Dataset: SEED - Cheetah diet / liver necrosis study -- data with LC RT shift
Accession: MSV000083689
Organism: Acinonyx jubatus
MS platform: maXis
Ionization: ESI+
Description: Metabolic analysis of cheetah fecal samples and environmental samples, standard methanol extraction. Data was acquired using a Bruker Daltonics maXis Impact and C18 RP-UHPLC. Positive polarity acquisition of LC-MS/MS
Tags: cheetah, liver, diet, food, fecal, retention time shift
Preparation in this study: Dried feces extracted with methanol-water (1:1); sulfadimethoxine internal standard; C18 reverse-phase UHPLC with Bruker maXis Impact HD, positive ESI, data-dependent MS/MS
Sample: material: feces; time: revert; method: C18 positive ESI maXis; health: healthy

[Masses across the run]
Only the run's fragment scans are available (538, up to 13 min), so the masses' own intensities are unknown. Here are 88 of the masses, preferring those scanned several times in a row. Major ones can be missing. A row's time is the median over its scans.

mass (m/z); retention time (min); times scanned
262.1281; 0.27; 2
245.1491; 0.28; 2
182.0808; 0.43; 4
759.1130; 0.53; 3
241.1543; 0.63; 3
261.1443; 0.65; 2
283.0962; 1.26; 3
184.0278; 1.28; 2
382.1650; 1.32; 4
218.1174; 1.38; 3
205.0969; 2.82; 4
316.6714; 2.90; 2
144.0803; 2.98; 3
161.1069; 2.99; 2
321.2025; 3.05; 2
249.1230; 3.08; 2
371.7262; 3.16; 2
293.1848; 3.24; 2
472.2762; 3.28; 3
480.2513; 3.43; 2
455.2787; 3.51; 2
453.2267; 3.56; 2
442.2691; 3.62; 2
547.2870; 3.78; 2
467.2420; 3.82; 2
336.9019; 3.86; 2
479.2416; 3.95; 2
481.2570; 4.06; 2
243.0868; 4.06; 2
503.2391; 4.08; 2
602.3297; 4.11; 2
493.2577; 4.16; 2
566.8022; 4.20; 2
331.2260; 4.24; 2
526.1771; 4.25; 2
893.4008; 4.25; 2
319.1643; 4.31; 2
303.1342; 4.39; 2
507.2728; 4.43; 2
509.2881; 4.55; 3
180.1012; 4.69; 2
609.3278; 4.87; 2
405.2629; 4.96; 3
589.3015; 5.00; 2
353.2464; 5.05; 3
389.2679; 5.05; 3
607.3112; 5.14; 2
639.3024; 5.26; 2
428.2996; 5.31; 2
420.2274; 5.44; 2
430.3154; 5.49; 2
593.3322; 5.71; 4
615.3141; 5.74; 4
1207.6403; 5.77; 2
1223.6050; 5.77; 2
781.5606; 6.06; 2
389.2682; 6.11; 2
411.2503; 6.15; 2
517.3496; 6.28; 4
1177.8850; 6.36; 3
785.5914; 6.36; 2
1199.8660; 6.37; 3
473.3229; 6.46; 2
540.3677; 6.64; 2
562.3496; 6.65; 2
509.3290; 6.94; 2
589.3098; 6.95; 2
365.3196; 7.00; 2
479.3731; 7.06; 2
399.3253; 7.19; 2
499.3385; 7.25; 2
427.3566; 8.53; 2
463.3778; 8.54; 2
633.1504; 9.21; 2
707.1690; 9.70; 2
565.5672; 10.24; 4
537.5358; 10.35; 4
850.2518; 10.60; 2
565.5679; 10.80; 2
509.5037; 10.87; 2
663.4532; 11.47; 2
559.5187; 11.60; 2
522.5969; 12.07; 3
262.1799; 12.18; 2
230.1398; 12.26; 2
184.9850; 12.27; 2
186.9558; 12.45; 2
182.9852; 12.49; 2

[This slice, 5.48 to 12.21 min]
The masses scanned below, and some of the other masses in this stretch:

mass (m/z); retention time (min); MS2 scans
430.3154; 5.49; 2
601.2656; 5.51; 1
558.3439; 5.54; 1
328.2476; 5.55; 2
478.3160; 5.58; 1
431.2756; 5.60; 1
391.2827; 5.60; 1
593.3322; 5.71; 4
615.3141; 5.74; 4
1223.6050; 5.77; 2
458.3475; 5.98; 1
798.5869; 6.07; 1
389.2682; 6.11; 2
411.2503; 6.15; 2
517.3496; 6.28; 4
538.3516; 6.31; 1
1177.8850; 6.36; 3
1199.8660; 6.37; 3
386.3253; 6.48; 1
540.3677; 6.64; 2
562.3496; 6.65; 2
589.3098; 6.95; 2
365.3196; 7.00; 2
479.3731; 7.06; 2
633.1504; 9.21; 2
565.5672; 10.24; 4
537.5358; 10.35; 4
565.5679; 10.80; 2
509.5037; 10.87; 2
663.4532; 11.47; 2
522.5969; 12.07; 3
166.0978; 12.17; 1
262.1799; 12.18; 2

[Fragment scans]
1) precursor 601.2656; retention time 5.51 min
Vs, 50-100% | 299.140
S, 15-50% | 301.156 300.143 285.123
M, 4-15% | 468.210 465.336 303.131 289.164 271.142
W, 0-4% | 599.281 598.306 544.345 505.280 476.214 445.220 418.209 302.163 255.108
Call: Ion C33H37N4O7+, likely [M+H]+ of C33H36N4O7; structure open. Estimated probability 0.92.
Annotated peaks: m/z 285.123 C16H17N2O3+ | m/z 289.164 C14H25O6+ | m/z 299.140 C20H17N3+• | m/z 301.156 C20H19N3+• | m/z 468.210 C25H30N3O6+ loss of C8H7NO

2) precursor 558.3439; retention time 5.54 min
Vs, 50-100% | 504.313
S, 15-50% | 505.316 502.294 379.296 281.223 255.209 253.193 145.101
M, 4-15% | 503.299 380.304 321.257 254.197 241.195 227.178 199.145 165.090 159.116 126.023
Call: Ion C29H52NO7S+, likely [M+H]+ of C29H51NO7S; structure open. Estimated probability 0.90. Likely class: Steroids and steroid derivatives.
Possible structures for C29H51NO7S [M+H]+ (probability): CC(CCCC(C)C1CCC2C3C(O)CC4CC(O)CCC4(C)C3CC(O)C12C)C(=O)NCCS(=O)(=O)O (0.44) | none of these (0.56)
Annotated peaks: m/z 145.101 C11H13+ | m/z 159.116 C12H15+ | m/z 165.090 C10H13O2+ | m/z 227.178 C17H23+ | m/z 241.195 C18H25+ | m/z 253.193 C19H25+ | m/z 255.209 C19H27+ | m/z 502.294 C26H46O7S+• | m/z 504.313 C29H46NO4S+ loss of 3 H2O

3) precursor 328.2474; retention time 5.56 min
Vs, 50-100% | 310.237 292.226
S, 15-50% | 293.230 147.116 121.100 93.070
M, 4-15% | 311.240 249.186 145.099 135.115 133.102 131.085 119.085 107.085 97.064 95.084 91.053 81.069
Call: Tentatively the lipid NAE 16:2;O2 (C18H33NO4, [M+H]+). Estimated probability 0.64.
Annotated peaks: m/z 81.069 C6H9+ | m/z 91.053 C7H7+ | m/z 93.070 C7H9+ | m/z 97.064 C6H9O+ | m/z 107.085 C8H11+ | m/z 119.085 C9H11+ | m/z 121.100 C9H13+ | m/z 131.085 C10H11+ | m/z 133.102 C10H13+ | m/z 135.115 C10H15+ loss of C8H19NO4 | m/z 147.116 C11H15+ | m/z 292.226 C18H30NO2+ loss of 2 H2O | m/z 310.237 C18H32NO3+ loss of H2O

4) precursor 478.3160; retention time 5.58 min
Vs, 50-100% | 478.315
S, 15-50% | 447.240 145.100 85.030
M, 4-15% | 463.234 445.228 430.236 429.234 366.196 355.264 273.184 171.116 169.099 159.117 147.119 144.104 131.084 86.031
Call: Best ion formula, uncertain: C27H44NO6+.

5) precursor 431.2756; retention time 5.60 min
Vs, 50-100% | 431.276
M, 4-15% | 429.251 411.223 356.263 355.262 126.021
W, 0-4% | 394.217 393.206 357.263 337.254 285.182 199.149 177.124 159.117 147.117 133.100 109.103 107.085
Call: Ion formula C24H40NaO5+; adduct and structure open.

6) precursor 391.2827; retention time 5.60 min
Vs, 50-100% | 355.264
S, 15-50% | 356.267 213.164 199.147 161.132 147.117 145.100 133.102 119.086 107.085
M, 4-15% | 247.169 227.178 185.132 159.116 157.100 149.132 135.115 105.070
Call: Ion formula C24H39O4+; adduct and structure open. Estimated probability 1.00.
Annotated peaks: m/z 105.070 C8H9+ | m/z 107.085 C8H11+ | m/z 119.086 C9H11+ | m/z 145.100 C11H13+ | m/z 147.117 C11H15+ | m/z 149.132 C11H17+ | m/z 157.100 C12H13+ | m/z 159.116 C12H15+ | m/z 161.132 C12H17+ | m/z 185.132 C14H17+ | m/z 199.147 C15H19+ loss of C9H20O4 | m/z 227.178 C17H23+ loss of C7H16O4 | m/z 247.169 C16H23O2+ loss of C8H16O2

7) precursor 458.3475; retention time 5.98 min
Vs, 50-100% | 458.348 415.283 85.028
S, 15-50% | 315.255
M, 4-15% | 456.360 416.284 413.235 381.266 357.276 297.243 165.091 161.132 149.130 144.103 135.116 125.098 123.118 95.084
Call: CAR 18:1;O2, C25H47NO6, [M+H]+; acylcarnitine by its class-specific fragments. Only the carbons, unsaturation and extra oxygens of the chain are known.
Annotated peaks: m/z 85.028 C4H5O2+ | m/z 135.116 C10H15+ | m/z 161.132 C12H17+ | m/z 165.091 C10H13O2+ | m/z 458.348 C25H48NO6+ precursor

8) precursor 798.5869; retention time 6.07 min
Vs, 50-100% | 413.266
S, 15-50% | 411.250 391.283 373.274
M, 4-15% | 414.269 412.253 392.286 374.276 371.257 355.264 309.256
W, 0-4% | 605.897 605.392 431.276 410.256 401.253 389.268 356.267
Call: Ion formula C48H80NO8+; adduct and structure open. This ion alone may not settle the call. Estimated probability 0.94.
Annotated peaks: m/z 309.256 C23H33+ | m/z 371.257 C24H35O3+ | m/z 373.274 C24H37O3+ | m/z 391.283 C24H39O4+ | m/z 411.250 C26H35O4+ | m/z 413.266 C26H37O4+

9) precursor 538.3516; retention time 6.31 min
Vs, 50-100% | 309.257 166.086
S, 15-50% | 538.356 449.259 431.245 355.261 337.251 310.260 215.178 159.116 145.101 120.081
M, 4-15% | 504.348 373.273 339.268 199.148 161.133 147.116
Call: Ion C33H48NO5+, likely [M+H]+ of C33H47NO5; structure open. Estimated probability 0.91.
Possible structures for C33H47NO5 [M+H]+ (probability): CC(CCC(=O)NC(Cc1ccccc1)C(=O)O)C1CCC2C3CCC4CC(O)CCC4(C)C3CC(=O)C12C (in silico) (0.18) | none of these (0.82)
Annotated peaks: m/z 120.081 C8H10N+ | m/z 145.101 C11H13+ | m/z 147.116 C11H15+ | m/z 159.116 C12H15+ | m/z 161.133 C12H17+ | m/z 166.086 C9H12NO2+ | m/z 199.148 C15H19+ | m/z 215.178 C16H23+ | m/z 309.257 C23H33+ | m/z 337.251 C24H33O+ | m/z 339.268 C24H35O+ loss of C9H13NO4 | m/z 355.261 C24H35O2+ loss of C9H13NO3 | m/z 373.273 C24H37O3+ loss of C9H11NO2 | m/z 538.356 C33H48NO5+ precursor

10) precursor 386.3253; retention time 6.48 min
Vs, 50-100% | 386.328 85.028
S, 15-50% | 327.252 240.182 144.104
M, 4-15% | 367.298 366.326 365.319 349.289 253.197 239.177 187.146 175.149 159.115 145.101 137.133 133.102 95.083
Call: Ion formula C22H44NO4+; adduct and structure open. Estimated probability 0.95.
Annotated peaks: m/z 85.028 C4H5O2+ | m/z 133.102 C10H13+ | m/z 145.101 C11H13+ | m/z 327.252 C19H35O4+ loss of C3H9N | m/z 386.328 C22H44NO4+ precursor

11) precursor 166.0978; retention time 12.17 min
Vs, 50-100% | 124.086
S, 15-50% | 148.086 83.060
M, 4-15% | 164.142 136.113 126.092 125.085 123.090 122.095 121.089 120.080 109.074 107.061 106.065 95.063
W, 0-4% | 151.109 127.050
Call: Ion C8H12N3O+, likely [M+H]+ of C8H11N3O; structure open. Estimated probability 0.95.
Annotated peaks: m/z 83.060 C4H7N2+ loss of C4H5NO | m/z 106.065 C7H8N+ loss of CH4N2O | m/z 107.061 C6H7N2+ loss of C2H5NO | m/z 124.086 C6H10N3+ loss of C2H2O | m/z 148.086 C8H10N3+ loss of H2O

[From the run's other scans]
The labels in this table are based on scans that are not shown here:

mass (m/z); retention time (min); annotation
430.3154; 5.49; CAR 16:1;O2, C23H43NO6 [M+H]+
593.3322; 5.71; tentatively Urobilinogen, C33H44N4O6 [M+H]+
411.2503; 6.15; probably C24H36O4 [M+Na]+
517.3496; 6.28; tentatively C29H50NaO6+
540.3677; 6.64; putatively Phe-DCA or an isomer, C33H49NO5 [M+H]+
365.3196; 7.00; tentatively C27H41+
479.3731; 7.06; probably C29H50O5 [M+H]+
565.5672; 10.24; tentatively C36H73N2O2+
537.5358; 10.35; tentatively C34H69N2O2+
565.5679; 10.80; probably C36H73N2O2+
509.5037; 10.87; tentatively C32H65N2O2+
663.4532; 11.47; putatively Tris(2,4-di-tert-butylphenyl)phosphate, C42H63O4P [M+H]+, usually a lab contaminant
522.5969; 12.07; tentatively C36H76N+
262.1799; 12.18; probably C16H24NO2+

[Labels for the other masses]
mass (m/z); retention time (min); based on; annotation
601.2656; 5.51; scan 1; probably C33H36N4O7 [M+H]+
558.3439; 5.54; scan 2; probably C29H51NO7S [M+H]+
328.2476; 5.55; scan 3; tentatively NAE 16:2;O2, C18H33NO4 [M+H]+
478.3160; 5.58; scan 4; tentatively C27H44NO6+
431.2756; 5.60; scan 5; probably C24H40NaO5+
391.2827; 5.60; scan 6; C24H39O4+
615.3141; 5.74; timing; probably [M+Na]+ of the molecule that gives 593.3322 (tentatively Urobilinogen)
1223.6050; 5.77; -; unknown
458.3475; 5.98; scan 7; CAR 18:1;O2, C25H47NO6 [M+H]+
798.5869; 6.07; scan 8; probably C48H80NO8+
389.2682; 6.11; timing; probably [M+H]+ of the molecule that gives 411.2503 (C24H36O4)
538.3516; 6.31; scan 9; probably C33H47NO5 [M+H]+
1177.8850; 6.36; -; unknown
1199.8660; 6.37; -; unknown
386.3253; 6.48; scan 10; C22H44NO4+
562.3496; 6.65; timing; probably [M+Na]+ of the molecule that gives 540.3677 (putatively Phe-DCA or an isomer)
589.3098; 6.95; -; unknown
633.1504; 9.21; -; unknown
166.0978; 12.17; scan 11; probably C8H11N3O [M+H]+

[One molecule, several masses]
- At 5.71 min, 2 masses probably come from one molecule, tentatively Urobilinogen (C33H44N4O6): 593.3322 [M+H]+ and 615.3141 [M+Na]+.
- At 6.15 min, 2 masses probably come from one molecule, C24H36O4: 411.2503 [M+Na]+ and 389.2682 [M+H]+.
- At 6.64 min, 2 masses probably come from one molecule, putatively Phe-DCA or an isomer (C33H49NO5): 540.3677 [M+H]+ and 562.3496 [M+Na]+.